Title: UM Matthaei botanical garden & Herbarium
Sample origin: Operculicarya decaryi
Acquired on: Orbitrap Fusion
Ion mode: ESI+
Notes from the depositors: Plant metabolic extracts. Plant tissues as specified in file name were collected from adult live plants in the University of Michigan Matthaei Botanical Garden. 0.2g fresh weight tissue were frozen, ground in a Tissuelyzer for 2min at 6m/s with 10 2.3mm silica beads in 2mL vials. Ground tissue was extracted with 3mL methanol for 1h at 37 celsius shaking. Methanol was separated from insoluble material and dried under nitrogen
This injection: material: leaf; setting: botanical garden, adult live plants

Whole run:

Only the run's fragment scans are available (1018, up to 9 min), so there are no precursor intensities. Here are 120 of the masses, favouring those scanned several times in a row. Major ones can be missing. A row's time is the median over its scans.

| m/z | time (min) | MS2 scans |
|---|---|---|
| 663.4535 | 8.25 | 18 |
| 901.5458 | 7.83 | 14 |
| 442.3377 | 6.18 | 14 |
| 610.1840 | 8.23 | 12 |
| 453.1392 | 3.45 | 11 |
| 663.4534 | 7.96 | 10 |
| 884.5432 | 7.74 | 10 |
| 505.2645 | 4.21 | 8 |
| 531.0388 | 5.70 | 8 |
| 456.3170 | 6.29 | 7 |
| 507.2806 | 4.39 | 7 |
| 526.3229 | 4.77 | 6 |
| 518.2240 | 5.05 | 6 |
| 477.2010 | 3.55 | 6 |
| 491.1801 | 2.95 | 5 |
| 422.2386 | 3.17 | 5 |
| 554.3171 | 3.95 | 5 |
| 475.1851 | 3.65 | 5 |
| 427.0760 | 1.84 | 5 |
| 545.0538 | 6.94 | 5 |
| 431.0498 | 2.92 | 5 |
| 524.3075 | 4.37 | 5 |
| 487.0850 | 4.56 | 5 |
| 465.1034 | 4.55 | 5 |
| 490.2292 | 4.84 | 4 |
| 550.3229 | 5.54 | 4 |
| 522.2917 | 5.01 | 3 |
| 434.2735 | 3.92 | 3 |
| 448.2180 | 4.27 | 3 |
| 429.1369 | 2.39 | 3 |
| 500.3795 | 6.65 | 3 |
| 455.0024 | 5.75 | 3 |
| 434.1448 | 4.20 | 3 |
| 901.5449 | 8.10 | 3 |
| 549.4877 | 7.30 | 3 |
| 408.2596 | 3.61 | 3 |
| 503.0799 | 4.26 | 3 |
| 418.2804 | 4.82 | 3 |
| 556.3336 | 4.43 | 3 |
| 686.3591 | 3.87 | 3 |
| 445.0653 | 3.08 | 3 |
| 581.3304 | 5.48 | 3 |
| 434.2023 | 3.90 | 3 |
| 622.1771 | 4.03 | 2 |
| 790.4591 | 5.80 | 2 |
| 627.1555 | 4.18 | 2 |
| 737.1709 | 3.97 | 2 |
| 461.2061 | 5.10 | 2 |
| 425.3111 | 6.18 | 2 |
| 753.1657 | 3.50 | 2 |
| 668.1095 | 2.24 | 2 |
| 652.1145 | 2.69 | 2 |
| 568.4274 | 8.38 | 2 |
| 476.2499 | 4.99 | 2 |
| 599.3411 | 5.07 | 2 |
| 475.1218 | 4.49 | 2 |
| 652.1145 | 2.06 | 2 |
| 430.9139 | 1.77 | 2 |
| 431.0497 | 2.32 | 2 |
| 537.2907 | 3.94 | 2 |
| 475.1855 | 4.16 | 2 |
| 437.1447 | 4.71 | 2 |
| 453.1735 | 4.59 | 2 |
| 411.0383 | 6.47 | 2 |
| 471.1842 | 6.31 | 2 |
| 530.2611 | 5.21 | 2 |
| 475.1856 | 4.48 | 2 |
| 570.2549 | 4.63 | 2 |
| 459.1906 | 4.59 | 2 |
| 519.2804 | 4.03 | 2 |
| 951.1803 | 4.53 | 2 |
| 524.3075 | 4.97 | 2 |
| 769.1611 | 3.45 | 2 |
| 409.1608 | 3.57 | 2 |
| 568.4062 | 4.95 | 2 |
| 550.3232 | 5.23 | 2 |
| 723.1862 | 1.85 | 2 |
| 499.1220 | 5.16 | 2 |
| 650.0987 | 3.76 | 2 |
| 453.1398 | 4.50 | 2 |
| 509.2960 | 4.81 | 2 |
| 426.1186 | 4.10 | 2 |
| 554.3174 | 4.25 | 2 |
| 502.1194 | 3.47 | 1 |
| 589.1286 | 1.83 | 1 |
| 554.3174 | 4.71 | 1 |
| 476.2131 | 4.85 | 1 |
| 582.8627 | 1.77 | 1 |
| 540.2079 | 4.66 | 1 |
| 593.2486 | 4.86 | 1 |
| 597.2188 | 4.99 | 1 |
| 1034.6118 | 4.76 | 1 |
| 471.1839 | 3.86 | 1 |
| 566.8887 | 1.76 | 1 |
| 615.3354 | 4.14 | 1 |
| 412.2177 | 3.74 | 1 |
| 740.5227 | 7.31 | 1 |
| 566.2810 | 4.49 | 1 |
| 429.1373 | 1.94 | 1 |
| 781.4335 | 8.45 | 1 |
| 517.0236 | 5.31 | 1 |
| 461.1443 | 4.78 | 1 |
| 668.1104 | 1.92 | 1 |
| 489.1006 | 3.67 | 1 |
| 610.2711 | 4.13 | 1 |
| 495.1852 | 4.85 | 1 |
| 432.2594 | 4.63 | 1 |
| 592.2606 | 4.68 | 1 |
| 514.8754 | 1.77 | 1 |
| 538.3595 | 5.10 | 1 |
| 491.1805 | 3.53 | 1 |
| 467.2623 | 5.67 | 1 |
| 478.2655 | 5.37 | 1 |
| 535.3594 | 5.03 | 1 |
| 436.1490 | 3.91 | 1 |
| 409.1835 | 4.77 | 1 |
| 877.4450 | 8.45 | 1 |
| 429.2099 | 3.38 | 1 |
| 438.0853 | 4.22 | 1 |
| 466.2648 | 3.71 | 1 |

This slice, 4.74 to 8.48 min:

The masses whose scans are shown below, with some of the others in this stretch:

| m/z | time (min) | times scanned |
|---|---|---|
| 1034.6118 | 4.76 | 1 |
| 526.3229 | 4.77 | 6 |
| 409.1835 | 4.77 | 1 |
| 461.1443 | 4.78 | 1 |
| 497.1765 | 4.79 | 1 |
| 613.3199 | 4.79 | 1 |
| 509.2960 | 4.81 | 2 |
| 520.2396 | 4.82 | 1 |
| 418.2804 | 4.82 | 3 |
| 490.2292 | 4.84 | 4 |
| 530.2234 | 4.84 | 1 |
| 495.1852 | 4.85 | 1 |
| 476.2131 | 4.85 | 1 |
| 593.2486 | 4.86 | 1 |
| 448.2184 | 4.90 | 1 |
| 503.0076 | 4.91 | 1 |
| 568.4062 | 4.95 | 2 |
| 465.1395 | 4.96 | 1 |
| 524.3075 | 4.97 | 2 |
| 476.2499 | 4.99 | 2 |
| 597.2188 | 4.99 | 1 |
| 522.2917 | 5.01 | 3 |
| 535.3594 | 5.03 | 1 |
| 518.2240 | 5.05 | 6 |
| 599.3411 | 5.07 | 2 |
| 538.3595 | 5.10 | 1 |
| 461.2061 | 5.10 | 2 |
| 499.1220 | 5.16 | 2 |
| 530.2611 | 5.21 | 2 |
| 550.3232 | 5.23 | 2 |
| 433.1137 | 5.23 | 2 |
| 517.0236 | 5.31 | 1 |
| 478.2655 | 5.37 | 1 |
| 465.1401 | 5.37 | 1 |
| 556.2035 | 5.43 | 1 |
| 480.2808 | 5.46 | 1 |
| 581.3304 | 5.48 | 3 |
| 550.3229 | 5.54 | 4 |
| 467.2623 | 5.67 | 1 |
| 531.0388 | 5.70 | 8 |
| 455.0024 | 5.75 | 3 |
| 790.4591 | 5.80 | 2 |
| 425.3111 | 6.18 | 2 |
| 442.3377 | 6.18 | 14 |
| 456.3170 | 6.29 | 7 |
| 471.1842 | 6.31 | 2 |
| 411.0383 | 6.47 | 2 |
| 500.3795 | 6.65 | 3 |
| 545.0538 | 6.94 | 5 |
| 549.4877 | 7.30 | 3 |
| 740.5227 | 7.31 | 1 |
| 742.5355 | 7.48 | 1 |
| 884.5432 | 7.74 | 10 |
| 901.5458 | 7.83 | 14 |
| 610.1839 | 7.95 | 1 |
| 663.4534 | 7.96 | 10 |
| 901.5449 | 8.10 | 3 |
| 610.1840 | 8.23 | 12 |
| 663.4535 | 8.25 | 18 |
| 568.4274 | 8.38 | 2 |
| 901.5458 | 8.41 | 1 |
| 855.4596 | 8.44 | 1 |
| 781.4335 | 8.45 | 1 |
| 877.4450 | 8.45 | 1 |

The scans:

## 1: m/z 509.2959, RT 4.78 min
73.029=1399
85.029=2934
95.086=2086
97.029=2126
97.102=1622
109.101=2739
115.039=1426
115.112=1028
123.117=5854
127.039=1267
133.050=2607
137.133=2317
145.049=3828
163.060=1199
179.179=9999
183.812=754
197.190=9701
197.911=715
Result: Likely formula C24H44O11 ([M+H]+, ion C24H45O11+).
Peak assignments: 197.190 = C13H25O+ | 179.179 = C13H23+ | 163.060 = C6H11O5+ | 145.049 = C6H9O4+ | 137.133 = C10H17+ | 133.050 = C5H9O4+ | 127.039 = C6H7O3+ | 123.117 = C9H15+ | 115.112 = C7H15O+ | 115.039 = C5H7O3+ | 109.101 = C8H13+ | 97.102 = C7H13+ | 97.029 = C5H5O2+ | 95.086 = C7H11+ | 85.029 = C4H5O2+ | 73.029 = C3H5O2+

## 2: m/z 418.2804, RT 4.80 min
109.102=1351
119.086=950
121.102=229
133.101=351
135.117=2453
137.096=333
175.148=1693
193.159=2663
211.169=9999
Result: Likely formula C21H36O7 ([M+NH4]+, ion C21H40NO7+).
Peak assignments: 211.169 = C13H23O2+ | 193.159 = C13H21O+ | 175.148 = C13H19+ | 135.117 = C10H15+ | 119.086 = C9H11+ | 109.102 = C8H13+

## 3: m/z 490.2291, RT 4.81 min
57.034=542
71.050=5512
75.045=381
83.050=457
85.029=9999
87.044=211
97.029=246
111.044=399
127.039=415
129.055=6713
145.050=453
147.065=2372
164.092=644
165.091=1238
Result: Tentatively Eugenol rutinoside, C=CCc1ccc(OC2OC(COC3OC(C)C(O)C(O)C3O)C(O)C(O)C2O)c(OC)c1 or a related isomer (C22H32O11, [M+NH4]+).
Structure candidates for C22H32O11 [M+NH4]+, most likely first: Eugenol rutinoside, C=CCc1ccc(OC2OC(COC3OC(C)C(O)C(O)C3O)C(O)C(O)C2O)c(OC)c1 35% | none of these 65%
Peak assignments: 165.091 = C10H13O2+ | 164.092 = C6H14NO4+ | 147.065 = C6H11O4+ | 145.050 = C6H9O4+ | 129.055 = C6H9O3+ | 127.039 = C6H7O3+ | 85.029 = C4H5O2+ | 83.050 = C5H7O+ | 71.050 = C4H7O+ | 57.034 = C3H5O+

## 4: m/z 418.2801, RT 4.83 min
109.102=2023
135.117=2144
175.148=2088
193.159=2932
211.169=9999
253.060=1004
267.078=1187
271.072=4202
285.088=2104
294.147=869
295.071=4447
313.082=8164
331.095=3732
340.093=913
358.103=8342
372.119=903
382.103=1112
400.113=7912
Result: Likely formula C21H36O7 ([M+NH4]+, ion C21H40NO7+). Much of the strong signal is not assigned to this ion.

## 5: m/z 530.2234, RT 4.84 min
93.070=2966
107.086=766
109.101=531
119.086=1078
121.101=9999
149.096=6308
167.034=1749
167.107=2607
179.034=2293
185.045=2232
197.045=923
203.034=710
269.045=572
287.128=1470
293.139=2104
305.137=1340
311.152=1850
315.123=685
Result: Likely formula C24H32O12 ([M+NH4]+, ion C24H36NO12+).
Peak assignments: 293.139 = C16H21O5+ | 287.128 = C17H19O4+ | 269.045 = C15H9O5+ | 203.034 = C11H7O4+ | 197.045 = C9H9O5+ | 185.045 = C8H9O5+ | 179.034 = C9H7O4+ | 167.107 = C10H15O2+ | 167.034 = C8H7O4+ | 149.096 = C10H13O+ | 121.101 = C9H13+ | 119.086 = C9H11+ | 109.101 = C8H13+ | 107.086 = C8H11+ | 93.070 = C7H9+

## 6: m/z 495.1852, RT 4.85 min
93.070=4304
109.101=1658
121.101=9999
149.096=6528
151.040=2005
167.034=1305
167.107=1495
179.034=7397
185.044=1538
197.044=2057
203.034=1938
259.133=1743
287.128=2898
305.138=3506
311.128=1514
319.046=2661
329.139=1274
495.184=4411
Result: Comes out with scan 3, and together they fit one molecule, C22H32O11, as [M+NH4]+ there and [M+Na]+ here. Going by this scan only: Tentative composition C24H31O11+.
Peak assignments: 495.184 = C24H31O11+ precursor | 329.139 = C19H21O5+ | 319.046 = C15H11O8+ | 311.128 = C19H19O4+ | 305.138 = C17H21O5+ | 287.128 = C17H19O4+ | 259.133 = C16H19O3+ | 203.034 = C11H7O4+ | 197.044 = C9H9O5+ | 185.044 = C8H9O5+ | 179.034 = C9H7O4+ | 167.107 = C10H15O2+ | 167.034 = C8H7O4+ | 151.040 = C8H7O3+ | 149.096 = C10H13O+ | 121.101 = C9H13+ | 109.101 = C8H13+ | 93.070 = C7H9+

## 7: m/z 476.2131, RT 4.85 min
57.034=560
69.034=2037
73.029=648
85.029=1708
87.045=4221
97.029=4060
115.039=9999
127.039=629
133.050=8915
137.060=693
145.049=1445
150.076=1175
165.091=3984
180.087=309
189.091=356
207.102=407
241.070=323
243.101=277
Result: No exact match. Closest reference: a known compound, CC(C)=CCc1cc(OC2OC(COC3OCC(O)(CO)C3O)C(O)C(O)C2O)ccc1O ([M+NH4]+ 490.2283), shifted by -14.0157 (-CH2). That gives C21H30O11 ([M+NH4]+). Reads as one CH2 fewer (demethylated form or lower homolog). Treat the relationship as a lead only.
Peak assignments: 243.101 = C15H15O3+ | 241.070 = C11H13O6+ | 207.102 = C12H15O3+ | 189.091 = C12H13O2+ | 180.087 = C6H14NO5+ | 165.091 = C10H13O2+ | 150.076 = C5H12NO4+ | 145.049 = C6H9O4+ | 133.050 = C5H9O4+ | 127.039 = C6H7O3+ | 115.039 = C5H7O3+ | 97.029 = C5H5O2+ | 87.045 = C4H7O2+ | 85.029 = C4H5O2+ | 73.029 = C3H5O2+ | 69.034 = C4H5O+ | 57.034 = C3H5O+

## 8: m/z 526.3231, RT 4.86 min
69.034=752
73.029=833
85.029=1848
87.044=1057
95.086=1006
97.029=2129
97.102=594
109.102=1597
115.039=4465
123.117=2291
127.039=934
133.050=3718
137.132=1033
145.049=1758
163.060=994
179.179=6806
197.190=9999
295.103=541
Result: Appears at about the same time as scan 1, and together they fit one molecule, C24H44O11, as [M+H]+ there and [M+NH4]+ here. Tentatively CC(O)CCC1C(C)CC(OC2OC(COC3OCC(O)(CO)C3O)C(O)C(O)C2O)CC1(C)C or a related isomer (C24H44O11, [M+NH4]+).
Peak assignments: 295.103 = C11H19O9+ | 197.190 = C13H25O+ | 179.179 = C13H23+ | 163.060 = C6H11O5+ | 145.049 = C6H9O4+ | 137.132 = C10H17+ | 133.050 = C5H9O4+ | 127.039 = C6H7O3+ | 123.117 = C9H15+ | 115.039 = C5H7O3+ | 109.102 = C8H13+ | 97.102 = C7H13+ | 97.029 = C5H5O2+ | 95.086 = C7H11+ | 87.044 = C4H7O2+ | 85.029 = C4H5O2+ | 73.029 = C3H5O2+ | 69.034 = C4H5O+

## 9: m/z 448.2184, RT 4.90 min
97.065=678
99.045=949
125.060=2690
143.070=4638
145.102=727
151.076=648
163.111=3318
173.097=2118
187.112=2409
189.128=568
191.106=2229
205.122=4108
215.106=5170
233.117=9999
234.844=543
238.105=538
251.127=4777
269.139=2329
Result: Likely formula C20H30O10 ([M+NH4]+, ion C20H34NO10+).
Structure candidates for C20H30O10 [M+NH4]+, most likely first: CC(C=CC(=O)O)=CC=CCC(OC1OC(CO)C(O)C(O)C1O)C(C)CC(=O)O 41% | none of these 59%
Peak assignments: 269.139 = C14H21O5+ | 251.127 = C14H19O4+ | 233.117 = C14H17O3+ | 215.106 = C14H15O2+ | 205.122 = C13H17O2+ | 191.106 = C12H15O2+ | 189.128 = C13H17O+ | 187.112 = C13H15O+ | 173.097 = C12H13O+ | 163.111 = C11H15O+ | 151.076 = C9H11O2+ | 145.102 = C11H13+ | 143.070 = C7H11O3+ | 125.060 = C7H9O2+ | 99.045 = C5H7O2+ | 97.065 = C6H9O+

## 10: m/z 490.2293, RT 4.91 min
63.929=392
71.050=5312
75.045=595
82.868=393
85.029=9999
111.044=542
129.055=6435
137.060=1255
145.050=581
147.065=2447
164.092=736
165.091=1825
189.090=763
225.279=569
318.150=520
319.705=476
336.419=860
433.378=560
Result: Tentatively Eugenol rutinoside, C=CCc1ccc(OC2OC(COC3OC(C)C(O)C(O)C3O)C(O)C(O)C2O)c(OC)c1 or a related isomer (C22H32O11, [M+NH4]+).
Structure candidates for C22H32O11 [M+NH4]+, most likely first: Eugenol rutinoside, C=CCc1ccc(OC2OC(COC3OC(C)C(O)C(O)C3O)C(O)C(O)C2O)c(OC)c1 35% | none of these 65%
Peak assignments: 189.090 = C12H13O2+ | 165.091 = C10H13O2+ | 164.092 = C6H14NO4+ | 147.065 = C6H11O4+ | 145.050 = C6H9O4+ | 137.060 = C8H9O2+ | 129.055 = C6H9O3+ | 111.044 = C6H7O2+ | 85.029 = C4H5O2+ | 75.045 = C3H7O2+ | 71.050 = C4H7O+

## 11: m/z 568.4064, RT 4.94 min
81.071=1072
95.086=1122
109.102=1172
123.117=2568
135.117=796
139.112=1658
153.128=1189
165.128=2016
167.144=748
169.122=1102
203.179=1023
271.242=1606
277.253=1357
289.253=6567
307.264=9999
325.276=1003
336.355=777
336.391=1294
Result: Small ions: 167.144 C11H19O+, 165.128 C11H17O+, 153.128 C10H17O+, 139.112 C9H15O+, 135.117 C10H15+, 123.117 C9H15+, 109.102 C8H13+, 95.086 C7H11+, 81.071 C6H9+. Candidate ion formulas, none certain: C28H58NO10+, score 0.50. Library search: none.

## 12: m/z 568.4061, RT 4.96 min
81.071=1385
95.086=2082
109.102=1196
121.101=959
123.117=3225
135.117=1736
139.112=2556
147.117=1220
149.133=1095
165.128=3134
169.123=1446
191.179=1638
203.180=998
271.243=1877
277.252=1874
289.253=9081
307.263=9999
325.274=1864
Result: Candidate ion formulas, none certain: C28H58NO10+, score 0.51. If right, neutral C28H54O10, [M+NH4]+. If C28H58NO10+: assigned product ions: 307.263 C20H35O2+, 289.253 C20H33O+, 277.252 C19H33O+, 271.243 C20H31+, 203.180 C15H23+, 191.179 C14H23+, 169.123 C10H17O2+, 165.128 C11H17O+, 149.133 C11H17+, 147.117 C11H15+, 139.112 C9H15O+, 135.117 C10H15+, 123.117 C9H15+, 121.101 C9H13+, 109.102 C8H13+, 95.086 C7H11+, 81.071 C6H9+. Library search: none.

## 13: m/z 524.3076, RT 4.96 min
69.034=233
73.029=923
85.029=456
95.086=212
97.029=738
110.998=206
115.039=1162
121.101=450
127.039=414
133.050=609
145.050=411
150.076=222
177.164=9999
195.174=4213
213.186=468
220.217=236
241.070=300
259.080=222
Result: [M+NH4]+ of C24H42O11; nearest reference C1(O)C(O)C(COC2OCC(O)(CO)C2O)OC(OC2CC(C)C(C=CC(C)O)C(C)(C)C2)C1O, or a close isomer.
Peak assignments: 241.070 = C11H13O6+ | 195.174 = C13H23O+ | 177.164 = C13H21+ | 150.076 = C5H12NO4+ | 145.050 = C6H9O4+ | 133.050 = C5H9O4+ | 127.039 = C6H7O3+ | 121.101 = C9H13+ | 115.039 = C5H7O3+ | 97.029 = C5H5O2+ | 85.029 = C4H5O2+

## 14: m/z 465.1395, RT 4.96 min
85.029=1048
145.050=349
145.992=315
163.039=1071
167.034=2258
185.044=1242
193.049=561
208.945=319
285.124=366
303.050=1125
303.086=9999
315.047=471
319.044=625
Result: Likely formula C22H24O11 ([M+H]+, ion C22H25O11+).
Structure candidates for C22H24O11 [M+H]+, most likely first: COc1cc(O)c2c(c1)OC(c1ccc(OC3OC(CO)C(O)C(O)C3O)c(O)c1)CC2=O 12% | none of these 88%
Peak assignments: 303.086 = C16H15O6+ | 303.050 = C15H11O7+ | 193.049 = C10H9O4+ | 185.044 = C8H9O5+ | 167.034 = C8H7O4+ | 163.039 = C9H7O3+ | 85.029 = C4H5O2+

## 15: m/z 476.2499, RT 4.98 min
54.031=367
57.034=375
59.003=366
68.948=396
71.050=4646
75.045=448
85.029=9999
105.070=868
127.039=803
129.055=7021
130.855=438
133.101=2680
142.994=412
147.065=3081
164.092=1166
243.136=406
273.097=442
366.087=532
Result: Likely formula C22H34O10 ([M+NH4]+, ion C22H38NO10+).
Peak assignments: 273.097 = C12H17O7+ | 164.092 = C6H14NO4+ | 147.065 = C6H11O4+ | 133.101 = C10H13+ | 129.055 = C6H9O3+ | 127.039 = C6H7O3+ | 105.070 = C8H9+ | 85.029 = C4H5O2+ | 75.045 = C3H7O2+ | 71.050 = C4H7O+

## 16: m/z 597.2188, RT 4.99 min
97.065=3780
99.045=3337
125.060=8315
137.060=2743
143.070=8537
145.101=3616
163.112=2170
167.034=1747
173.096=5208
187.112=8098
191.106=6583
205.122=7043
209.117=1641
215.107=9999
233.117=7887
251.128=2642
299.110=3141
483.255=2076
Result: Likely formula C28H36O14 ([M+H]+, ion C28H37O14+). This scan alone may not settle the call.
Peak assignments: 251.128 = C14H19O4+ | 233.117 = C14H17O3+ | 215.107 = C14H15O2+ | 209.117 = C12H17O3+ | 205.122 = C13H17O2+ | 191.106 = C12H15O2+ | 187.112 = C13H15O+ | 173.096 = C12H13O+ | 167.034 = C8H7O4+ | 163.112 = C11H15O+ | 145.101 = C11H13+ | 143.070 = C7H11O3+ | 137.060 = C8H9O2+ | 125.060 = C7H9O2+ | 99.045 = C5H7O2+ | 97.065 = C6H9O+

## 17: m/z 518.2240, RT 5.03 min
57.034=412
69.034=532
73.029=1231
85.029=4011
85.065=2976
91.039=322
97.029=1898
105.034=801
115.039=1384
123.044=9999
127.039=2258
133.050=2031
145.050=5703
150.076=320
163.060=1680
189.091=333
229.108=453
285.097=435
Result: Likely formula C23H32O12 ([M+NH4]+, ion C23H36NO12+).
Peak assignments: 285.097 = C13H17O7+ | 229.108 = C11H17O5+ | 163.060 = C6H11O5+ | 145.050 = C6H9O4+ | 133.050 = C5H9O4+ | 127.039 = C6H7O3+ | 123.044 = C7H7O2+ | 115.039 = C5H7O3+ | 105.034 = C7H5O+ | 97.029 = C5H5O2+ | 85.065 = C5H9O+ | 85.029 = C4H5O2+ | 73.029 = C3H5O2+ | 69.034 = C4H5O+ | 57.034 = C3H5O+

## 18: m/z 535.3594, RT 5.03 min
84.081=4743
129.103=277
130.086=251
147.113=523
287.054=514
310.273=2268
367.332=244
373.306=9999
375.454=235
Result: Tentative composition C26H51N2O9+. Another ion of the same compound would help confirm this.
Peak assignments: 373.306 = C20H41N2O4+ | 310.273 = C19H36NO2+ | 147.113 = C6H15N2O2+ | 84.081 = C5H10N+

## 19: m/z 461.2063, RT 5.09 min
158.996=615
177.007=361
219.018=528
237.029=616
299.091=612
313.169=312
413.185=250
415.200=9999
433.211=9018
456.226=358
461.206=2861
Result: Precursor loses CO to 433.211, CH2O2 to 415.200. Candidate ion formulas, none certain: C19H33N4O7S+, score 0.15. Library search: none.

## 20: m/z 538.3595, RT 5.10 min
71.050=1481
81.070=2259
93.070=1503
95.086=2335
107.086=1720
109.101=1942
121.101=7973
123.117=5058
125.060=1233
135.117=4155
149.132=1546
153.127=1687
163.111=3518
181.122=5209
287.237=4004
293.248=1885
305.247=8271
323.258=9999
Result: Small ions: 149.132 C11H17+, 135.117 C10H15+, 125.060 C7H9O2+, 123.117 C9H15+, 121.101 C9H13+, 109.101 C8H13+, 107.086 C8H11+, 95.086 C7H11+, 93.070 C7H9+, 81.070 C6H9+, 71.050 C4H7O+. No confident formula. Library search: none.

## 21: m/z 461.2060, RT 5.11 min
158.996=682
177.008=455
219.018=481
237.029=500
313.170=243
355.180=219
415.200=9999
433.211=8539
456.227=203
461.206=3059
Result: Precursor loses CO to 433.211, CH2O2 to 415.200. Candidate ion formulas, none certain: C19H33N4O7S+, score 0.28. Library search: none.

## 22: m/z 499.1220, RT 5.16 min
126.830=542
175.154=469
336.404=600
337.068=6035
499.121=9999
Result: Tentative composition C23H24NaO11+.
Structure candidates for C23H24O11 [M+Na]+, most likely first: linaroside, COc1ccc(-c2cc(=O)c3c(O)c(OC)c(OC4OC(CO)C(O)C(O)C4O)cc3o2)cc1 28% | COc1cc(-c2coc3cc(OC4OC(CO)C(O)C(O)C4O)ccc3c2=O)cc(O)c1OC 9% | 7,4'-dimethoxy-6-hydroxyl-auraone-4-O-beta-glucopyranoside, COc1ccc(C=C2Oc3c(OC)c(O)cc(OC4OC(CO)C(O)C(O)C4O)c3C2=O)cc1 5% | COc1ccc(-c2coc3cc(OC4OC(CO)C(O)C(O)C4O)c(OC)c(O)c3c2=O)cc1 5% | COc1cc2occ(-c3ccc(OC4OC(CO)C(O)C(O)C4O)cc3)c(=O)c2c(O)c1OC 4% | none of these 49%
Peak assignments: 499.121 = C23H24NaO11+ precursor | 337.068 = C17H14NaO6+

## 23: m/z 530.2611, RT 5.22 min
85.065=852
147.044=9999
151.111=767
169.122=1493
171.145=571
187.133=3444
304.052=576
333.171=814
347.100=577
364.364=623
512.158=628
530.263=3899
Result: Likely formula C25H36O11 ([M+NH4]+, ion C25H40NO11+).
Peak assignments: 530.263 = C25H40NO11+ precursor | 333.171 = C19H25O5+ | 187.133 = C10H19O3+ | 169.122 = C10H17O2+ | 151.111 = C10H15O+ | 147.044 = C9H7O2+ | 85.065 = C5H9O+

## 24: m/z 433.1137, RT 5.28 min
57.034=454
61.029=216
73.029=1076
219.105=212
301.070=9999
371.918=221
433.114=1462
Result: Composition C21H21O10+; not identified further.
Peak assignments: 433.114 = C21H21O10+ precursor | 301.070 = C16H13O6+ | 73.029 = C3H5O2+ | 57.034 = C3H5O+

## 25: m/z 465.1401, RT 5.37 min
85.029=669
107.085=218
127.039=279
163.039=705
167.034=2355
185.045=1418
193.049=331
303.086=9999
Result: Likely formula C22H24O11 ([M+H]+, ion C22H25O11+).
Structure candidates for C22H24O11 [M+H]+, most likely first: COc1cc(O)c2c(c1)OC(c1ccc(OC3OC(CO)C(O)C(O)C3O)c(O)c1)CC2=O 12% | none of these 88%
Peak assignments: 303.086 = C16H15O6+ | 185.045 = C8H9O5+ | 167.034 = C8H7O4+ | 163.039 = C9H7O3+ | 85.029 = C4H5O2+

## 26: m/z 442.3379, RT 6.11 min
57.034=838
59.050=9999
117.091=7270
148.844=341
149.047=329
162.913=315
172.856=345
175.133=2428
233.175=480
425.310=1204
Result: Likely PPG (7), CC(O)COC(C)COC(C)COC(C)COC(C)COC(C)COC(C)CO (C21H44O8, [M+NH4]+).
Structure candidates for C21H44O8 [M+NH4]+, most likely first: PPG (7), CC(O)COC(C)COC(C)COC(C)COC(C)COC(C)COC(C)CO 86% | CC(O)COCC(C)OCC(C)OCC(C)OCC(C)OCC(C)OCC(C)O 3% | none of these 11%
Peak assignments: 425.310 = C21H45O8+ | 233.175 = C12H25O4+ | 175.133 = C9H19O3+ | 117.091 = C6H13O2+ | 59.050 = C3H7O+ | 57.034 = C3H5O+

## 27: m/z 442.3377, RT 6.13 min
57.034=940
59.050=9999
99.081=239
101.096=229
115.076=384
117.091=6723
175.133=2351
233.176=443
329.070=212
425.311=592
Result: Likely PPG (7), CC(O)COC(C)COC(C)COC(C)COC(C)COC(C)COC(C)CO (C21H44O8, [M+NH4]+).
Structure candidates for C21H44O8 [M+NH4]+, most likely first: PPG (7), CC(O)COC(C)COC(C)COC(C)COC(C)COC(C)COC(C)CO 86% | CC(O)COCC(C)OCC(C)OCC(C)OCC(C)OCC(C)OCC(C)O 3% | none of these 11%
Peak assignments: 425.311 = C21H45O8+ | 233.176 = C12H25O4+ | 175.133 = C9H19O3+ | 117.091 = C6H13O2+ | 59.050 = C3H7O+ | 57.034 = C3H5O+

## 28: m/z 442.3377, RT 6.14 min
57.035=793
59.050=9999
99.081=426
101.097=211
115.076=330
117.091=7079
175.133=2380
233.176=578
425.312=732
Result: Likely PPG (7), CC(O)COC(C)COC(C)COC(C)COC(C)COC(C)COC(C)CO (C21H44O8, [M+NH4]+). Likely class: Organooxygen compounds.
Structure candidates for C21H44O8 [M+NH4]+, most likely first: PPG (7), CC(O)COC(C)COC(C)COC(C)COC(C)COC(C)COC(C)CO 86% | CC(O)COCC(C)OCC(C)OCC(C)OCC(C)OCC(C)OCC(C)O 3% | none of these 11%
Peak assignments: 425.312 = C21H45O8+ | 233.176 = C12H25O4+ | 175.133 = C9H19O3+ | 117.091 = C6H13O2+ | 99.081 = C6H11O+ | 59.050 = C3H7O+ | 57.035 = C3H5O+

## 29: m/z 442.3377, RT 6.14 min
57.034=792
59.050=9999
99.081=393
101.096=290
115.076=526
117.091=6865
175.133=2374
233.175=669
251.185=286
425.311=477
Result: Likely PPG (7), CC(O)COC(C)COC(C)COC(C)COC(C)COC(C)COC(C)CO (C21H44O8, [M+NH4]+). Likely class: Organooxygen compounds.
Structure candidates for C21H44O8 [M+NH4]+, most likely first: PPG (7), CC(O)COC(C)COC(C)COC(C)COC(C)COC(C)COC(C)CO 86% | CC(O)COCC(C)OCC(C)OCC(C)OCC(C)OCC(C)OCC(C)O 3% | none of these 11%
Peak assignments: 425.311 = C21H45O8+ | 233.175 = C12H25O4+ | 175.133 = C9H19O3+ | 117.091 = C6H13O2+ | 115.076 = C6H11O2+ | 59.050 = C3H7O+ | 57.034 = C3H5O+

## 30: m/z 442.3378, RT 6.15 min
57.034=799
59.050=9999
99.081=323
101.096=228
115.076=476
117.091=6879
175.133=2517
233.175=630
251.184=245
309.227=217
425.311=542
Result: Likely PPG (7), CC(O)COC(C)COC(C)COC(C)COC(C)COC(C)COC(C)CO (C21H44O8, [M+NH4]+).
Structure candidates for C21H44O8 [M+NH4]+, most likely first: PPG (7), CC(O)COC(C)COC(C)COC(C)COC(C)COC(C)COC(C)CO 86% | CC(O)COCC(C)OCC(C)OCC(C)OCC(C)OCC(C)OCC(C)O 3% | none of these 11%
Peak assignments: 425.311 = C21H45O8+ | 233.175 = C12H25O4+ | 175.133 = C9H19O3+ | 117.091 = C6H13O2+ | 115.076 = C6H11O2+ | 59.050 = C3H7O+ | 57.034 = C3H5O+

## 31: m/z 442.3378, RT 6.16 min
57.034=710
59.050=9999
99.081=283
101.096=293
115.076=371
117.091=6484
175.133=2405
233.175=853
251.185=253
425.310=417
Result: Likely PPG (7), CC(O)COC(C)COC(C)COC(C)COC(C)COC(C)COC(C)CO (C21H44O8, [M+NH4]+).
Structure candidates for C21H44O8 [M+NH4]+, most likely first: PPG (7), CC(O)COC(C)COC(C)COC(C)COC(C)COC(C)COC(C)CO 86% | CC(O)COCC(C)OCC(C)OCC(C)OCC(C)OCC(C)OCC(C)O 3% | none of these 11%
Peak assignments: 425.310 = C21H45O8+ | 233.175 = C12H25O4+ | 175.133 = C9H19O3+ | 117.091 = C6H13O2+ | 59.050 = C3H7O+ | 57.034 = C3H5O+

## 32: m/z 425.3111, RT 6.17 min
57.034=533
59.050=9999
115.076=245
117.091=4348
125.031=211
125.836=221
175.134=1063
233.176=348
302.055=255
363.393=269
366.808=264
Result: Elutes with scan 26, and together they fit one molecule, C21H44O8, as [M+NH4]+ there and [M+H]+ here. PPG (7), C21H44O8, [M+H]+, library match (level 2). SMILES C(OC(C)COC(C)COC(C)COC(C)COC(C)CO)C(C)OCC(C)O.
Peak assignments: 233.176 = C12H25O4+ | 175.134 = C9H19O3+ | 117.091 = C6H13O2+ | 115.076 = C6H11O2+ | 59.050 = C3H7O+ | 57.034 = C3H5O+

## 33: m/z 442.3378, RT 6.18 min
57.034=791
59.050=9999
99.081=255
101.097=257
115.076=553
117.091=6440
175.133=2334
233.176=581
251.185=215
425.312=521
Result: Likely PPG (7), CC(O)COC(C)COC(C)COC(C)COC(C)COC(C)COC(C)CO (C21H44O8, [M+NH4]+). Likely class: Organooxygen compounds.
Structure candidates for C21H44O8 [M+NH4]+, most likely first: PPG (7), CC(O)COC(C)COC(C)COC(C)COC(C)COC(C)COC(C)CO 86% | CC(O)COCC(C)OCC(C)OCC(C)OCC(C)OCC(C)OCC(C)O 3% | none of these 11%
Peak assignments: 425.312 = C21H45O8+ | 233.176 = C12H25O4+ | 175.133 = C9H19O3+ | 117.091 = C6H13O2+ | 115.076 = C6H11O2+ | 59.050 = C3H7O+ | 57.034 = C3H5O+

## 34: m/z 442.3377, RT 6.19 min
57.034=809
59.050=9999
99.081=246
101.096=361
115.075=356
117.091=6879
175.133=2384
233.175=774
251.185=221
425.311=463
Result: Likely PPG (7), CC(O)COC(C)COC(C)COC(C)COC(C)COC(C)COC(C)CO (C21H44O8, [M+NH4]+).
Structure candidates for C21H44O8 [M+NH4]+, most likely first: PPG (7), CC(O)COC(C)COC(C)COC(C)COC(C)COC(C)COC(C)CO 86% | CC(O)COCC(C)OCC(C)OCC(C)OCC(C)OCC(C)OCC(C)O 3% | none of these 11%
Peak assignments: 425.311 = C21H45O8+ | 233.175 = C12H25O4+ | 175.133 = C9H19O3+ | 117.091 = C6H13O2+ | 59.050 = C3H7O+ | 57.034 = C3H5O+

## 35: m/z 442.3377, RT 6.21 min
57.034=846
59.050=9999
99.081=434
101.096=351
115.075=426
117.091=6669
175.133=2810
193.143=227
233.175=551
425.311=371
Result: Likely PPG (7), CC(O)COC(C)COC(C)COC(C)COC(C)COC(C)COC(C)CO (C21H44O8, [M+NH4]+).
Structure candidates for C21H44O8 [M+NH4]+, most likely first: PPG (7), CC(O)COC(C)COC(C)COC(C)COC(C)COC(C)COC(C)CO 86% | CC(O)COCC(C)OCC(C)OCC(C)OCC(C)OCC(C)OCC(C)O 3% | none of these 11%
Peak assignments: 233.175 = C12H25O4+ | 175.133 = C9H19O3+ | 117.091 = C6H13O2+ | 115.075 = C6H11O2+ | 99.081 = C6H11O+ | 59.050 = C3H7O+ | 57.034 = C3H5O+

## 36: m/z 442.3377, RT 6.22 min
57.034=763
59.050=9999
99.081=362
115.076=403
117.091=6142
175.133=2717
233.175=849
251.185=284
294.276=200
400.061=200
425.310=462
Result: Likely PPG (7), CC(O)COC(C)COC(C)COC(C)COC(C)COC(C)COC(C)CO (C21H44O8, [M+NH4]+).
Structure candidates for C21H44O8 [M+NH4]+, most likely first: PPG (7), CC(O)COC(C)COC(C)COC(C)COC(C)COC(C)COC(C)CO 86% | CC(O)COCC(C)OCC(C)OCC(C)OCC(C)OCC(C)OCC(C)O 3% | none of these 11%
Peak assignments: 425.310 = C21H45O8+ | 233.175 = C12H25O4+ | 175.133 = C9H19O3+ | 117.091 = C6H13O2+ | 115.076 = C6H11O2+ | 59.050 = C3H7O+ | 57.034 = C3H5O+

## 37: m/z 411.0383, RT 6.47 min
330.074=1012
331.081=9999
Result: Tentatively Rhamnazin 3-O-sulfate, COc1cc(O)c2c(=O)c(OS(=O)(=O)O)c(-c3ccc(O)c(OC)c3)oc2c1 or a related isomer (C17H14O10S, [M+H]+).
Peak assignments: 331.081 = C17H15O7+ | 330.074 = C17H14O7+•

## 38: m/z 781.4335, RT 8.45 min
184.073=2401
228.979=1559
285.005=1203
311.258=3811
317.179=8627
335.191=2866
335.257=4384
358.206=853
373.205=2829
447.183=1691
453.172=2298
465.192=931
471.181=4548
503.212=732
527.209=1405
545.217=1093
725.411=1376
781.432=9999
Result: No confident formula. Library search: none.

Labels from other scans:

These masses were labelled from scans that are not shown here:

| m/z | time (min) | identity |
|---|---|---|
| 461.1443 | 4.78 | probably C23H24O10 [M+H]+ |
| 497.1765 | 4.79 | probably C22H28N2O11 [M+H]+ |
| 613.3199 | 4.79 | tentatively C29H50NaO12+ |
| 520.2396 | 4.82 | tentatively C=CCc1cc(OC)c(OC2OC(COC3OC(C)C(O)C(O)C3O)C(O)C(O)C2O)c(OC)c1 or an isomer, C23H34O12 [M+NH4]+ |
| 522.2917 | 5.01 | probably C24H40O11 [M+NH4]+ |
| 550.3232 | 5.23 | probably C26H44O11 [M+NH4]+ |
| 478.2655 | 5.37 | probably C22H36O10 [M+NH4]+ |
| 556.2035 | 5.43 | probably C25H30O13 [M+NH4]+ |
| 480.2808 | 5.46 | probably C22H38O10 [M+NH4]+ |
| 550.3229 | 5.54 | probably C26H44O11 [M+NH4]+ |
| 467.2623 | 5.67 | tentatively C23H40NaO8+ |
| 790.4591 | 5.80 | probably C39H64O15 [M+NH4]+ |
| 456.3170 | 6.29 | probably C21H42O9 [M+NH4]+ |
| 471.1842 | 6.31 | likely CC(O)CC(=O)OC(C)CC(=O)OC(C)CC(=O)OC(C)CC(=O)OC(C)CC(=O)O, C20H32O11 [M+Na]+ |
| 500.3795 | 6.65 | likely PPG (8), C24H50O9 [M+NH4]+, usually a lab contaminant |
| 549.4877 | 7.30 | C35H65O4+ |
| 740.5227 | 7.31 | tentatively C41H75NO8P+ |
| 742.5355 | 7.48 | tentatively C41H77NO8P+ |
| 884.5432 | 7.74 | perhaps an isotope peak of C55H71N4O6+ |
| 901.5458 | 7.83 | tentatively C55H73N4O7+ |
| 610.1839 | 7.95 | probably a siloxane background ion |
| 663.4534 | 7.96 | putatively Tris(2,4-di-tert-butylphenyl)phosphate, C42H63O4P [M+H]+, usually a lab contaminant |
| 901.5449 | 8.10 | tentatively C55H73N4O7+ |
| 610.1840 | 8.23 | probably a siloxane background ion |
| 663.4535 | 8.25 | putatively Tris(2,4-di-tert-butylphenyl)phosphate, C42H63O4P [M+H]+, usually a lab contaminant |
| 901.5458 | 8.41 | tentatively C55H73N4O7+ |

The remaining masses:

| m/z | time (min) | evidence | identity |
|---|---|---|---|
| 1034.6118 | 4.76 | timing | probably [2M+NH4]+ of the molecule that gives 526.3229 (C24H44O11) |
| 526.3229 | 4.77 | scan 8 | tentatively CC(O)CCC1C(C)CC(OC2OC(COC3OCC(O)(CO)C3O)C(O)C(O)C2O)CC1(C)C or an isomer, C24H44O11 [M+NH4]+ |
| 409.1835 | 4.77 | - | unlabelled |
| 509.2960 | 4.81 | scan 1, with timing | probably [M+H]+ of the molecule that gives 526.3229 (C24H44O11) |
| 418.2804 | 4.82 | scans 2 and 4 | probably C21H36O7 [M+NH4]+ |
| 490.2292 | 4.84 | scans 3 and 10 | tentatively Eugenol rutinoside or an isomer, C22H32O11 [M+NH4]+ |
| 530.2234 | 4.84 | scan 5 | probably C24H32O12 [M+NH4]+ |
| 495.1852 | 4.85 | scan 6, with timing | tentatively C24H31O11+, though it may just be [M+Na]+ of the molecule that gives 490.2292 (tentatively Eugenol rutinoside or an isomer) |
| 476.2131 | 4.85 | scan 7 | probably C21H30O11 [M+NH4]+ |
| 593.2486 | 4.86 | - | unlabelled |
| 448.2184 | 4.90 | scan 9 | probably C20H30O10 [M+NH4]+ |
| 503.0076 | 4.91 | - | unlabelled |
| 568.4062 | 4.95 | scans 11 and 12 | unlabelled |
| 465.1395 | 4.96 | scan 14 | probably C22H24O11 [M+H]+ |
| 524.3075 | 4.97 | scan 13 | tentatively CC(O)C=CC1C(C)CC(OC2OC(COC3OCC(O)(CO)C3O)C(O)C(O)C2O)CC1(C)C or an isomer, C24H42O11 [M+NH4]+ |
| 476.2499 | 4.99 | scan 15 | probably C22H34O10 [M+NH4]+ |
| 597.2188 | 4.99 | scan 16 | probably C28H36O14 [M+H]+ |
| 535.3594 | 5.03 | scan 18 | tentatively C26H51N2O9+ |
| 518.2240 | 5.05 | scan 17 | probably C23H32O12 [M+NH4]+ |
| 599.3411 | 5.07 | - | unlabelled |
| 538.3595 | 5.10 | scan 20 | unlabelled |
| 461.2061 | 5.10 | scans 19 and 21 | unlabelled |
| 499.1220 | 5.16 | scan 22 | tentatively C23H24NaO11+ |
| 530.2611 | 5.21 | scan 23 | probably C25H36O11 [M+NH4]+ |
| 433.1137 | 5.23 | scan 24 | C21H21O10+ |
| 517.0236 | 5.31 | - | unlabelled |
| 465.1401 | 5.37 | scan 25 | probably C22H24O11 [M+H]+ |
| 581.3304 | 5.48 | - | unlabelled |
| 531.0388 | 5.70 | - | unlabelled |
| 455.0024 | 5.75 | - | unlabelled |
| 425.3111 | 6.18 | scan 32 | putatively PPG (7), C21H44O8 [M+H]+, usually a lab contaminant |
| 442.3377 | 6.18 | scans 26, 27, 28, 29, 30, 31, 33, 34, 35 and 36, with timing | probably [M+NH4]+ of the molecule that gives 425.3111 (putatively PPG (7)), usually a lab contaminant |
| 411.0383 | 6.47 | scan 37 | tentatively Rhamnazin 3-O-sulfate or an isomer, C17H14O10S [M+H]+ |
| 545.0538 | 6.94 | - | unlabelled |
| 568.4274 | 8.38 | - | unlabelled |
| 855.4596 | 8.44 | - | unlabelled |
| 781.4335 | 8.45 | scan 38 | unlabelled |
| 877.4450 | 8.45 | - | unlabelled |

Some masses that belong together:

- At 4.77 min, 3 masses probably come from one molecule, tentatively CC(O)CCC1C(C)CC(OC2OC(COC3OCC(O)(CO)C3O)C(O)C(O)C2O)CC1(C)C or an isomer (C24H44O11): 526.3229 [M+NH4]+, 509.2960 [M+H]+ and 1034.6118 [2M+NH4]+.
- At 6.18 min, 2 masses probably come from one molecule, putatively PPG (7) (C21H44O8), usually a lab contaminant: 425.3111 [M+H]+ and 442.3377 [M+NH4]+.